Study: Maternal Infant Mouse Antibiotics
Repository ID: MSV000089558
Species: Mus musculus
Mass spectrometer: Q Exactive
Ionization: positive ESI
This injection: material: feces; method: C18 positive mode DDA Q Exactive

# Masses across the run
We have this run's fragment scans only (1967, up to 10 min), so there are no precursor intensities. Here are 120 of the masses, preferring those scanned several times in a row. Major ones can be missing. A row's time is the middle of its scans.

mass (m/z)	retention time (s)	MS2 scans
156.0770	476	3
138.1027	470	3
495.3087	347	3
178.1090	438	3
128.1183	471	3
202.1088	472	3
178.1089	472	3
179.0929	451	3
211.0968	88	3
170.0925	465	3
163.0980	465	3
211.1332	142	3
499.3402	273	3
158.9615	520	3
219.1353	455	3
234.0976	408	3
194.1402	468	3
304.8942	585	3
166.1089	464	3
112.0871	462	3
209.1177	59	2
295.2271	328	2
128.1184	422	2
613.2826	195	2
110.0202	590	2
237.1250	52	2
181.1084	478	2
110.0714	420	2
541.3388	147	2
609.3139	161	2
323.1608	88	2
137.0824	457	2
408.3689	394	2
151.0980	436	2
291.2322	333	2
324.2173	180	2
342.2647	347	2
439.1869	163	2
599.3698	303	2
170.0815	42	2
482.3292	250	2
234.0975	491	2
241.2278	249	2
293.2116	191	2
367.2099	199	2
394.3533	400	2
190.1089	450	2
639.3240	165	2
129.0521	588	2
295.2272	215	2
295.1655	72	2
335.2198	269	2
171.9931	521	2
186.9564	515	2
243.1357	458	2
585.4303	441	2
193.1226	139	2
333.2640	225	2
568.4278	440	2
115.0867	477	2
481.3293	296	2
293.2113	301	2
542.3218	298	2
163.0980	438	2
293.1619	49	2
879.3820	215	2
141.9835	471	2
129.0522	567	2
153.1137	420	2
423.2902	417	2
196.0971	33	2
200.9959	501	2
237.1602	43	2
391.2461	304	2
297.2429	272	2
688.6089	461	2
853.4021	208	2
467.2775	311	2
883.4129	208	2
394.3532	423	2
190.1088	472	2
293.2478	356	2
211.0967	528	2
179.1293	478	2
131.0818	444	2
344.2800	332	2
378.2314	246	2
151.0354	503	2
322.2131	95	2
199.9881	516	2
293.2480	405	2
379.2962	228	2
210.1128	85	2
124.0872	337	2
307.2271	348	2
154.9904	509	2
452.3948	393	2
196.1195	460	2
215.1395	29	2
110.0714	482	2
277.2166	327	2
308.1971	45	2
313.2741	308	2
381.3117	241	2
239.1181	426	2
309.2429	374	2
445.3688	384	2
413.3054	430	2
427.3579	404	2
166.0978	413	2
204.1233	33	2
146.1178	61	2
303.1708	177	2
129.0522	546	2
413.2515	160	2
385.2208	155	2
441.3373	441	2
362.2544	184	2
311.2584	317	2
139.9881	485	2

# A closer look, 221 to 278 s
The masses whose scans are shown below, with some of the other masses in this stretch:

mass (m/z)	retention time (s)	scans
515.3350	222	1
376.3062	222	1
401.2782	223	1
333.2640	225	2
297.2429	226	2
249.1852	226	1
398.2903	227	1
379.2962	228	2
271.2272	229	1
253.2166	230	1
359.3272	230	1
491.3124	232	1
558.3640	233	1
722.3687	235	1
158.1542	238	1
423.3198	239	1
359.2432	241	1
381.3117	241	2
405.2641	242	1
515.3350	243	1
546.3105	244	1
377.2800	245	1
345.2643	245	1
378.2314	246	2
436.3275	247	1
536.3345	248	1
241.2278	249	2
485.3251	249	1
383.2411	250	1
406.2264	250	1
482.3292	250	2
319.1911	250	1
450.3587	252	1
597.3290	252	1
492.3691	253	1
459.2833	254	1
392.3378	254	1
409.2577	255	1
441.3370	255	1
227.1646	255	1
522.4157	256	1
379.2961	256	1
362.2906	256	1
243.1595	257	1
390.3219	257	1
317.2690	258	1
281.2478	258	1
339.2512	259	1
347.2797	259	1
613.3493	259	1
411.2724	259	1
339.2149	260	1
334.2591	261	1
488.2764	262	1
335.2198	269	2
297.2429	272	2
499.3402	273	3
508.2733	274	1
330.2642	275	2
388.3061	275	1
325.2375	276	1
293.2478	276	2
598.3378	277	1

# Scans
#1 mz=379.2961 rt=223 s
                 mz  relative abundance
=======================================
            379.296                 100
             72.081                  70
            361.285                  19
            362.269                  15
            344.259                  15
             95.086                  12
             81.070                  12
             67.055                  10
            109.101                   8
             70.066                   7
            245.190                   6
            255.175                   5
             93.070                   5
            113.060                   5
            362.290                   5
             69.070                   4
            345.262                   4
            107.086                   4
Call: C22H39N2O3+; most likely C22H38N2O3 as [M+H]+. No structure assigned. (p = 0.84).
Peak assignments: 379.296 = C22H39N2O3+ precursor; 362.269 = C22H36NO3+ (loss of NH3); 361.285 = C22H37N2O2+ (loss of H2O); 344.259 = C22H34NO2+ (loss of H2O + NH3); 245.190 = C17H25O+; 113.060 = C6H9O2+; 109.101 = C8H13+; 107.086 = C8H11+; 95.086 = C7H11+; 93.070 = C7H9+; 81.070 = C6H9+; 72.081 = C4H10N+; 70.066 = C4H8N+; 69.070 = C5H9+; 67.055 = C5H7+

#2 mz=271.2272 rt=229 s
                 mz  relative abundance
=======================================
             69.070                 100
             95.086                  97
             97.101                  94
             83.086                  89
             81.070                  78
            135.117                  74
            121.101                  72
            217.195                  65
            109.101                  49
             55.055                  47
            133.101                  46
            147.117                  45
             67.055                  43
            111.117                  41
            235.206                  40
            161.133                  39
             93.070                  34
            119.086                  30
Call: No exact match. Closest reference: FA 16:1 ([M+H]+ 255.2319), shifted by +15.9949 (+O). Formula C16H30O3, [M+H]+. Probably an extra oxygen (hydroxylated or oxidized form); the site is not known. The scaffold is a hypothesis.
Peak assignments: 235.206 = C16H27O+ (loss of 2 H2O); 135.117 = C10H15+; 111.117 = C8H15+; 109.101 = C8H13+; 97.101 = C7H13+; 95.086 = C7H11+; 93.070 = C7H9+; 83.086 = C6H11+; 81.070 = C6H9+; 69.070 = C5H9+; 67.055 = C5H7+; 55.055 = C4H7+

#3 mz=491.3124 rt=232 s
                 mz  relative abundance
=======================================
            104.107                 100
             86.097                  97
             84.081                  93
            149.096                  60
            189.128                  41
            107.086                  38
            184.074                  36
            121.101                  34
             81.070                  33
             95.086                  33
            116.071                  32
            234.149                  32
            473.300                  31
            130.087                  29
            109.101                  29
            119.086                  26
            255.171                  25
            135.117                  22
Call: Precursor ion composition C27H43N2O6+; no structure assigned.
Peak assignments: 473.300 = C27H41N2O5+ (loss of H2O); 255.171 = C13H23N2O3+; 234.149 = C14H20NO2+; 189.128 = C13H17O+; 149.096 = C10H13O+; 135.117 = C10H15+; 130.087 = C6H12NO2+; 119.086 = C9H11+; 116.071 = C5H10NO2+; 109.101 = C8H13+; 107.086 = C8H11+; 104.107 = C5H14NO+; 95.086 = C7H11+; 86.097 = C5H12N+; 84.081 = C5H10N+; 81.070 = C6H9+

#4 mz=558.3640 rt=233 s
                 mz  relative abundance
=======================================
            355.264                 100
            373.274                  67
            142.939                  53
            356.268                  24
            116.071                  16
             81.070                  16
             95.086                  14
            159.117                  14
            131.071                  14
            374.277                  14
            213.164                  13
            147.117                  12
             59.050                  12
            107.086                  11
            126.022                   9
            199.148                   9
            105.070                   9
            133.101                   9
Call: C29H52NO9+; most likely C29H48O9 as [M+NH4]+. No structure assigned. Much of the strong signal is not assigned to this ion.

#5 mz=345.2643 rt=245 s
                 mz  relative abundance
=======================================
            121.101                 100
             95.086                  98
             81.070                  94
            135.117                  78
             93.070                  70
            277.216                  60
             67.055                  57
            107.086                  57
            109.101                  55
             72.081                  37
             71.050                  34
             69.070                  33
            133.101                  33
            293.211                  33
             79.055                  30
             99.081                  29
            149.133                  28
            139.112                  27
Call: C19H37O5+; most likely C19H36O5 as [M+H]+. No structure assigned. (p = 0.97).
Peak assignments: 293.211 = C18H29O3+; 277.216 = C18H29O2+; 149.133 = C11H17+; 139.112 = C9H15O+; 135.117 = C10H15+; 133.101 = C10H13+; 109.101 = C8H13+; 107.086 = C8H11+; 99.081 = C6H11O+; 95.086 = C7H11+; 93.070 = C7H9+; 81.070 = C6H9+; 79.055 = C6H7+; 71.050 = C4H7O+; 69.070 = C5H9+; 67.055 = C5H7+

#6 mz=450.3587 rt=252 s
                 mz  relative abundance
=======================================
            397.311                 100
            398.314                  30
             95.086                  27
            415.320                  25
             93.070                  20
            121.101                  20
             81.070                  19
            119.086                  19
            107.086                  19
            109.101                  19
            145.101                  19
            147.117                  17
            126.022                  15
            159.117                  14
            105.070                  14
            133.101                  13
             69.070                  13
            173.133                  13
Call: C27H48NO4+; most likely C27H44O4 as [M+NH4]+. No structure assigned. (p = 0.85). Likely class: Steroids and steroid derivatives.
Ranked candidates for C27H44O4 [M+NH4]+: 3beta,7alpha-Dihydroxy-5-cholestenoate, CC(CCCC(C)C1CCC2C3C(O)C=C4CC(O)CCC4(C)C3CCC12C)C(=O)O, p=0.17; CC(CCCC(C)C1CCC2C3=CCC4CC(O)CCC4(C)C3CC(O)C21C)C(=O)O (in silico), p=0.03; other, p=0.80
Peak assignments: 415.320 = C27H43O3+ (loss of H2O + NH3); 397.311 = C27H41O2+ (loss of 2 H2O + NH3); 173.133 = C13H17+; 159.117 = C12H15+; 147.117 = C11H15+; 145.101 = C11H13+; 133.101 = C10H13+; 119.086 = C9H11+; 109.101 = C8H13+; 107.086 = C8H11+; 105.070 = C8H9+; 95.086 = C7H11+; 93.070 = C7H9+; 81.070 = C6H9+; 69.070 = C5H9+

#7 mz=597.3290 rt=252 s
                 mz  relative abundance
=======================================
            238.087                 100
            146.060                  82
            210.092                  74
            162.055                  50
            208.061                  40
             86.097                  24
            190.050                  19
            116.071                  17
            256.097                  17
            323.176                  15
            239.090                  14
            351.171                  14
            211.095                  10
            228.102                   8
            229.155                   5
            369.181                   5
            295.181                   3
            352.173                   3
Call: Best ion formula, uncertain: C32H45N4O7+. Another ion of the same compound would help confirm this. (p = 0.75).
Peak assignments: 369.181 = C21H25N2O4+; 351.171 = C21H23N2O3+; 323.176 = C20H23N2O2+; 256.097 = C15H14NO3+; 238.087 = C15H12NO2+; 229.155 = C11H21N2O3+; 228.102 = C14H14NO2+; 210.092 = C14H12NO+; 208.061 = C10H10NO4+; 190.050 = C10H8NO3+; 162.055 = C9H8NO2+; 146.060 = C9H8NO+; 116.071 = C5H10NO2+; 86.097 = C5H12N+

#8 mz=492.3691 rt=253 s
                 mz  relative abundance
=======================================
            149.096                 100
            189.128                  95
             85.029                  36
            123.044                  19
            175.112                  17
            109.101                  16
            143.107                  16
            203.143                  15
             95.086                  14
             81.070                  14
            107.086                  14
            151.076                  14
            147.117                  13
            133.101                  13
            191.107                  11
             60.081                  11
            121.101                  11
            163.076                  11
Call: Best ion formula, uncertain: C29H50NO5+. (p = 0.78).
Peak assignments: 203.143 = C14H19O+; 191.107 = C12H15O2+; 189.128 = C13H17O+; 175.112 = C12H15O+; 163.076 = C10H11O2+; 151.076 = C9H11O2+; 149.096 = C10H13O+; 147.117 = C11H15+; 143.107 = C8H15O2+; 133.101 = C10H13+; 123.044 = C7H7O2+; 109.101 = C8H13+; 107.086 = C8H11+; 95.086 = C7H11+; 85.029 = C4H5O2+; 81.070 = C6H9+

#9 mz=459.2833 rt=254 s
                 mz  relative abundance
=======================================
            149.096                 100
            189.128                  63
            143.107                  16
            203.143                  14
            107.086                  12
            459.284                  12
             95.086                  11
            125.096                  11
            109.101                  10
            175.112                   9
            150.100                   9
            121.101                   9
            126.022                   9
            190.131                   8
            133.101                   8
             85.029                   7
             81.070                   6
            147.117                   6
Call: Low-mass fragments fit 149.096 C10H13O+, 147.117 C11H15+, 143.107 C8H15O2+, 133.101 C10H13+, 125.096 C8H13O+, 109.101 C8H13+, 107.086 C8H11+, 95.086 C7H11+, 85.029 C4H5O2+, 81.070 C6H9+.

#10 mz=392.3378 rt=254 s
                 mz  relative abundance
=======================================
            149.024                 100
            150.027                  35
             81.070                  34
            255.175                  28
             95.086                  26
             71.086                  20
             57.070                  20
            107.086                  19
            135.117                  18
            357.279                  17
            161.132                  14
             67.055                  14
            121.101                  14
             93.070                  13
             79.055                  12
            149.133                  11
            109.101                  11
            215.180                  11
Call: Low-mass fragments fit 161.132 C12H17+, 149.133 C11H17+, 135.117 C10H15+, 109.101 C8H13+, 107.086 C8H11+, 95.086 C7H11+, 93.070 C7H9+, 81.070 C6H9+, 79.055 C6H7+, 71.086 C5H11+, 67.055 C5H7+, 57.070 C4H9+.

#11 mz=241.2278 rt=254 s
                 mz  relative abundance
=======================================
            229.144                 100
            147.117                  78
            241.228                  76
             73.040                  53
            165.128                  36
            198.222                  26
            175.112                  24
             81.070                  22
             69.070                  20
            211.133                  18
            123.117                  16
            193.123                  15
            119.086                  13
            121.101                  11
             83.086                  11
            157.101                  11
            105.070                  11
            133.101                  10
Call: Best ion formula, uncertain: C14H29N2O+. A better scan would help confirm this. Much of the strong signal is not assigned to this ion.

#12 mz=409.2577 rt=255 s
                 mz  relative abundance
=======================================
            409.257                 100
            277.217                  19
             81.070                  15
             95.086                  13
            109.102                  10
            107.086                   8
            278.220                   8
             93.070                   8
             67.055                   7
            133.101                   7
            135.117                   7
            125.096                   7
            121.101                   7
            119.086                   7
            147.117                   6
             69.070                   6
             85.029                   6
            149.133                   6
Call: Low-mass fragments fit 149.133 C11H17+, 147.117 C11H15+, 135.117 C10H15+, 133.101 C10H13+, 125.096 C8H13O+, 119.086 C9H11+, 109.102 C8H13+, 107.086 C8H11+, 95.086 C7H11+, 93.070 C7H9+, 85.029 C4H5O2+, 81.070 C6H9+, 69.070 C5H9+, 67.055 C5H7+.

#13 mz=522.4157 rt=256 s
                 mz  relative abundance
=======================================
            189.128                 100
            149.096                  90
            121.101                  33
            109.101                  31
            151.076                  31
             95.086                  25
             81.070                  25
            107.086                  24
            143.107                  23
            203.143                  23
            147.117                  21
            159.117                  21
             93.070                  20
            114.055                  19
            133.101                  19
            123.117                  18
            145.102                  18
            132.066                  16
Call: Best ion formula, uncertain: C31H56NO5+. (p = 0.51).
Peak assignments: 203.143 = C14H19O+; 189.128 = C13H17O+; 159.117 = C12H15+; 151.076 = C9H11O2+; 149.096 = C10H13O+; 147.117 = C11H15+; 145.102 = C11H13+; 143.107 = C8H15O2+; 133.101 = C10H13+; 123.117 = C9H15+; 109.101 = C8H13+; 107.086 = C8H11+; 95.086 = C7H11+; 93.070 = C7H9+; 81.070 = C6H9+

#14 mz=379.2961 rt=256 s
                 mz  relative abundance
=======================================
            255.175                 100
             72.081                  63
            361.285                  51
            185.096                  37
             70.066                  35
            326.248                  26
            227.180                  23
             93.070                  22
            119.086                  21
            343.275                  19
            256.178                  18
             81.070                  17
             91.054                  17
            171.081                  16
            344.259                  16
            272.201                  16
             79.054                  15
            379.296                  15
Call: C22H39N2O3+; most likely C22H38N2O3 as [M+H]+. No structure assigned. (p = 0.88).
Peak assignments: 379.296 = C22H39N2O3+ precursor; 361.285 = C22H37N2O2+ (loss of H2O); 344.259 = C22H34NO2+ (loss of H2O + NH3); 343.275 = C22H35N2O+ (loss of 2 H2O); 326.248 = C22H32NO+ (loss of 2 H2O + NH3); 185.096 = C13H13O+; 171.081 = C12H11O+; 119.086 = C9H11+; 93.070 = C7H9+; 91.054 = C7H7+; 81.070 = C6H9+; 79.054 = C6H7+; 72.081 = C4H10N+; 70.066 = C4H8N+

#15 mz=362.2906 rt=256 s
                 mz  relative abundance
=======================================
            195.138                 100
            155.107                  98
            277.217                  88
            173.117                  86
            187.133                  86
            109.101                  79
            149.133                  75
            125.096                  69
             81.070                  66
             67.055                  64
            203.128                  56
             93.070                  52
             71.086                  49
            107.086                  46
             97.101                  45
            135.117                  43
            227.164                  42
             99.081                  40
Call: C19H40NO5+; most likely C19H36O5 as [M+NH4]+. No structure assigned. (p = 0.99).
Peak assignments: 277.217 = C18H29O2+; 203.128 = C10H19O4+; 195.138 = C12H19O2+; 187.133 = C10H19O3+; 173.117 = C9H17O3+; 155.107 = C9H15O2+; 149.133 = C11H17+; 135.117 = C10H15+; 125.096 = C8H13O+; 109.101 = C8H13+; 107.086 = C8H11+; 99.081 = C6H11O+; 97.101 = C7H13+; 93.070 = C7H9+; 81.070 = C6H9+; 71.086 = C5H11+; 67.055 = C5H7+

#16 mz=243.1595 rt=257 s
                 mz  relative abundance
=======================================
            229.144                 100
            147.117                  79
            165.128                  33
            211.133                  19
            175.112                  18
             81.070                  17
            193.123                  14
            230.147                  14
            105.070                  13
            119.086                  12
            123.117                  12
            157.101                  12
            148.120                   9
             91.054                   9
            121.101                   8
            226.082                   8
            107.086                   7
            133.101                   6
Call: A weak lead: FA 12:2;O2 methyl ester, C13H22O4, [M+H]+. (p = 0.54).
Peak assignments: 229.144 = C12H21O4+ (loss of CH2); 211.133 = C12H19O3+ (loss of CH4O); 193.123 = C12H17O2+; 175.112 = C12H15O+; 165.128 = C11H17O+ (loss of C2H6O3); 157.101 = C12H13+; 147.117 = C11H15+; 133.101 = C10H13+; 123.117 = C9H15+; 119.086 = C9H11+; 107.086 = C8H11+; 105.070 = C8H9+; 91.054 = C7H7+; 81.070 = C6H9+

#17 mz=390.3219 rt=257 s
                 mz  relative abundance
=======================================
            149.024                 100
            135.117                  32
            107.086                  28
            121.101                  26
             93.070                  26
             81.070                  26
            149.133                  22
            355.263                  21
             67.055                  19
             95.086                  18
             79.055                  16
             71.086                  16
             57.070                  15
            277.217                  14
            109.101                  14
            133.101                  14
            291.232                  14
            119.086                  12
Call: Best ion formula, uncertain: C21H44NO5+. (p = 0.53).
Ranked candidates for C21H40O5 [M+NH4]+: methyl 13-hydroxy-9,10-dimethoxyoctadec-11-enoate, CCCCCC(O)C=CC(OC)C(CCCCCCCC(=O)OC)OC, p=0.20; other, p=0.80
Peak assignments: 291.232 = C19H31O2+; 277.217 = C18H29O2+; 149.133 = C11H17+; 135.117 = C10H15+; 133.101 = C10H13+; 119.086 = C9H11+; 109.101 = C8H13+; 107.086 = C8H11+; 95.086 = C7H11+; 93.070 = C7H9+; 81.070 = C6H9+; 79.055 = C6H7+; 71.086 = C5H11+; 67.055 = C5H7+; 57.070 = C4H9+

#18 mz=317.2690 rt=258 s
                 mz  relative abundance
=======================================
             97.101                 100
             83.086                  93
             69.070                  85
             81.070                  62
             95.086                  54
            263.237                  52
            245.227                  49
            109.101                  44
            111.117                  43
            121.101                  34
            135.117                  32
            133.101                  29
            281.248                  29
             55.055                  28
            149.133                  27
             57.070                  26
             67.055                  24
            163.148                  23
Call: Likely 9,10-Dihydroxystearic acid, CCCCCCCCC(O)C(O)CCCCCCCC(=O)O or a close isomer (C18H36O4, [M+H]+). (p = 0.84). Likely class: Fatty Acyls.
Peak assignments: 281.248 = C18H33O2+ (loss of 2 H2O); 263.237 = C18H31O+ (loss of 3 H2O); 245.227 = C18H29+; 163.148 = C12H19+; 149.133 = C11H17+; 135.117 = C10H15+; 133.101 = C10H13+; 111.117 = C8H15+; 109.101 = C8H13+; 97.101 = C7H13+; 95.086 = C7H11+; 83.086 = C6H11+; 81.070 = C6H9+; 69.070 = C5H9+; 67.055 = C5H7+; 57.070 = C4H9+; 55.055 = C4H7+

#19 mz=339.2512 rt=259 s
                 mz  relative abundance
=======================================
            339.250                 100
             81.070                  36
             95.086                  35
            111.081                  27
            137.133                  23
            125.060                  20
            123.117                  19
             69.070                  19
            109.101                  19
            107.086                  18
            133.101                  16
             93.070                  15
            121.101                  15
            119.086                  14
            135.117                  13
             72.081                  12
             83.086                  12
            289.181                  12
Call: Comes out with scan 18, and together they fit one molecule, C18H36O4, as [M+H]+ there and [M+Na]+ here. Likely 9,10-Dihydroxystearic acid, CCCCCCCCC(O)C(O)CCCCCCCC(=O)O or a close isomer (C18H36O4, [M+Na]+). Another ion of the same compound would help confirm this. (p = 0.75).
Peak assignments: 339.250 = C18H36NaO4+ precursor; 137.133 = C10H17+; 135.117 = C10H15+; 133.101 = C10H13+; 125.060 = C7H9O2+; 123.117 = C9H15+; 119.086 = C9H11+; 111.081 = C7H11O+; 109.101 = C8H13+; 107.086 = C8H11+; 95.086 = C7H11+; 93.070 = C7H9+; 83.086 = C6H11+; 81.070 = C6H9+; 69.070 = C5H9+

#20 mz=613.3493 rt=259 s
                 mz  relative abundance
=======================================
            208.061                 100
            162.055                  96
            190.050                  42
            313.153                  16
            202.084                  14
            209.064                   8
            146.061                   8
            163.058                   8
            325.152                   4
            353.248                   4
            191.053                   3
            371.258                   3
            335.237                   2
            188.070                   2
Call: Best ion formula, uncertain: C34H49N2O8+. Another ion of the same compound would help confirm this. (p = 0.53).
Peak assignments: 353.248 = C24H33O2+; 313.153 = C15H23NO6+•; 208.061 = C10H10NO4+; 190.050 = C10H8NO3+; 162.055 = C9H8NO2+; 146.061 = C9H8NO+

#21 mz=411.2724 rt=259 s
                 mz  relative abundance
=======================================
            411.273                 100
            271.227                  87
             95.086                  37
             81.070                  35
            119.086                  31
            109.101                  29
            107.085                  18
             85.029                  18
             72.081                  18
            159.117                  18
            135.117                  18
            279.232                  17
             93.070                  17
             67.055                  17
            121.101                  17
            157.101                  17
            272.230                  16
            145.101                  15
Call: Low-mass fragments fit 159.117 C12H15+, 157.101 C12H13+, 145.101 C11H13+, 135.117 C10H15+, 119.086 C9H11+, 109.101 C8H13+, 107.085 C8H11+, 95.086 C7H11+, 93.070 C7H9+, 85.029 C4H5O2+, 81.070 C6H9+, 72.081 C4H10N+, 67.055 C5H7+.

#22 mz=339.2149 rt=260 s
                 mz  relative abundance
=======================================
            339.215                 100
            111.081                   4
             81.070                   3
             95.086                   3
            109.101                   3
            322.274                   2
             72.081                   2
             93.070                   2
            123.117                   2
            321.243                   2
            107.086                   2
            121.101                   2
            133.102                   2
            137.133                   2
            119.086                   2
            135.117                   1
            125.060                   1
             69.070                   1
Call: Best ion formula, uncertain: C17H32NaO5+. A better scan would help confirm this. (p = 0.74).
Peak assignments: 339.215 = C17H32NaO5+ precursor; 137.133 = C10H17+; 135.117 = C10H15+; 133.102 = C10H13+; 125.060 = C7H9O2+; 123.117 = C9H15+; 119.086 = C9H11+; 111.081 = C7H11O+; 109.101 = C8H13+; 107.086 = C8H11+; 95.086 = C7H11+; 93.070 = C7H9+; 81.070 = C6H9+; 69.070 = C5H9+

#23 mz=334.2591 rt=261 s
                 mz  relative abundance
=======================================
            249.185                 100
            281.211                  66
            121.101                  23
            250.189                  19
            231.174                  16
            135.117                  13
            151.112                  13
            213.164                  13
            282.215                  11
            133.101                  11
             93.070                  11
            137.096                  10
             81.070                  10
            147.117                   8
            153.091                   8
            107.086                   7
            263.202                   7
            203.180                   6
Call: C17H36NO5+; most likely C17H32O5 as [M+NH4]+. No structure assigned. (p = 0.99). Likely class: Fatty Acyls.
Peak assignments: 281.211 = C17H29O3+ (loss of 2 H2O + NH3); 263.202 = C17H27O2+; 249.185 = C16H25O2+; 231.174 = C16H23O+; 203.180 = C15H23+; 153.091 = C9H13O2+; 151.112 = C10H15O+; 147.117 = C11H15+; 137.096 = C9H13O+; 135.117 = C10H15+; 133.101 = C10H13+; 107.086 = C8H11+; 93.070 = C7H9+; 81.070 = C6H9+

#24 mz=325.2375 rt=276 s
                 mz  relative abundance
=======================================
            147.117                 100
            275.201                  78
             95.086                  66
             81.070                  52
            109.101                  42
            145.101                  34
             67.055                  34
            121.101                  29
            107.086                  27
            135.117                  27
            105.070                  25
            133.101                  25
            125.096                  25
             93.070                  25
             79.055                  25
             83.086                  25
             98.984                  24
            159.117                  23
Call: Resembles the [M+H-H2O]+ spectrum of FA 18:2;O3 (m/z 311.2217); the precursor differs by +CH2. Ion formula C19H33O4+. Treat the relationship as a lead only.
Peak assignments: 275.201 = C18H27O2+; 159.117 = C12H15+; 147.117 = C11H15+; 145.101 = C11H13+; 135.117 = C10H15+; 133.101 = C10H13+; 125.096 = C8H13O+; 109.101 = C8H13+; 107.086 = C8H11+; 105.070 = C8H9+; 95.086 = C7H11+; 93.070 = C7H9+; 83.086 = C6H11+; 81.070 = C6H9+; 79.055 = C6H7+; 67.055 = C5H7+

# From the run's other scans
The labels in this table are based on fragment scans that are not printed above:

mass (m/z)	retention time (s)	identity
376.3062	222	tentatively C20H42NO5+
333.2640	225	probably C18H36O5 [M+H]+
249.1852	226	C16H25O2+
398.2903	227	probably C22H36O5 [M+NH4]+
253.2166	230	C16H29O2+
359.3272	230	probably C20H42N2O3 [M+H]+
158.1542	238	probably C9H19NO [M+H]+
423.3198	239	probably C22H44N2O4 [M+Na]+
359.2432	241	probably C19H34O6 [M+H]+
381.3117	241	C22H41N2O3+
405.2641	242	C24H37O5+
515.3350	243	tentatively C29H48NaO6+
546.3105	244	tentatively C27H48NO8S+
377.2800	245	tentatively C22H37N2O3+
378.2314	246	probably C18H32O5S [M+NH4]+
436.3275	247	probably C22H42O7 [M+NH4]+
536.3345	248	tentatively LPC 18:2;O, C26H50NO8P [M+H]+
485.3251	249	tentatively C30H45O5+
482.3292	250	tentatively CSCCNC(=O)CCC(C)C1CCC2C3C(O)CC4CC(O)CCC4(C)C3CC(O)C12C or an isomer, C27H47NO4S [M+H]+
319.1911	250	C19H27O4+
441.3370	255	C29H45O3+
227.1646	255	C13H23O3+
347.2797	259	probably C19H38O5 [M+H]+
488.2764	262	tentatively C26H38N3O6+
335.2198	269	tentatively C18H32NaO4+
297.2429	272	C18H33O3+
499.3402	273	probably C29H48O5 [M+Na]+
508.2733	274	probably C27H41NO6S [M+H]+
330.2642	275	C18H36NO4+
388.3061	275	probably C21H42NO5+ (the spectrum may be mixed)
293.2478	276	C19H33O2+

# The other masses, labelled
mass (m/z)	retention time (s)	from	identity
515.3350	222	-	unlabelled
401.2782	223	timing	probably [M+Na]+ of the molecule that gives 379.2962 (C22H38N2O3)
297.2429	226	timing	probably [M+H-2H2O]+ of the molecule that gives 333.2640 (C18H36O5)
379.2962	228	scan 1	probably C22H38N2O3 [M+H]+
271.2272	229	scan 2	probably C16H30O3 [M+H]+
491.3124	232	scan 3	C27H43N2O6+
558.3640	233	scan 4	probably C29H48O9 [M+NH4]+ (the spectrum may be mixed)
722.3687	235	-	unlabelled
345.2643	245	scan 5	probably C19H36O5 [M+H]+
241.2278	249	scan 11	tentatively C14H29N2O+ (the spectrum may be mixed)
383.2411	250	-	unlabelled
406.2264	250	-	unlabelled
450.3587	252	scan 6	probably C27H44O4 [M+NH4]+
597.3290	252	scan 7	tentatively C32H45N4O7+
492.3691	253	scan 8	tentatively C29H50NO5+
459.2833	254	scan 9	unlabelled
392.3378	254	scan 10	unlabelled
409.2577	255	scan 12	unlabelled
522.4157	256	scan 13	tentatively C31H56NO5+
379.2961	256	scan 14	probably C22H38N2O3 [M+H]+
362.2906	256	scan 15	probably C19H36O5 [M+NH4]+
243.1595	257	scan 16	tentatively FA 12:2;O2 methyl ester, C13H22O4 [M+H]+
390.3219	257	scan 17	tentatively C21H44NO5+
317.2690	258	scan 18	likely 9,10-Dihydroxystearic acid or an isomer, C18H36O4 [M+H]+
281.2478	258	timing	probably [M+H-2H2O]+ of the molecule that gives 317.2690 (likely 9,10-Dihydroxystearic acid or an isomer)
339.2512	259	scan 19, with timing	probably [M+Na]+ of the molecule that gives 317.2690 (likely 9,10-Dihydroxystearic acid or an isomer)
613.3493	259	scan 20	tentatively C34H49N2O8+
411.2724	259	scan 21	unlabelled
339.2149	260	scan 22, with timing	probably [M+Na]+ of the molecule that gives 334.2591 (C17H32O5)
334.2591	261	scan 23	probably C17H32O5 [M+NH4]+
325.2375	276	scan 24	C19H33O4+
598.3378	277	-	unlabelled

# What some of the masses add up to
- At 225 s, 2 masses probably come from one molecule, C18H36O5: 333.2640 [M+H]+ and 297.2429 [M+H-2H2O]+.
- At 228 s, 2 masses probably come from one molecule, C22H38N2O3: 379.2962 [M+H]+ and 401.2782 [M+Na]+.
- At 258 s, 3 masses probably come from one molecule, likely 9,10-Dihydroxystearic acid or an isomer (C18H36O4): 317.2690 [M+H]+, 339.2512 [M+Na]+ and 281.2478 [M+H-2H2O]+.
- At 261 s, 2 masses probably come from one molecule, C17H32O5: 334.2591 [M+NH4]+ and 339.2149 [M+Na]+.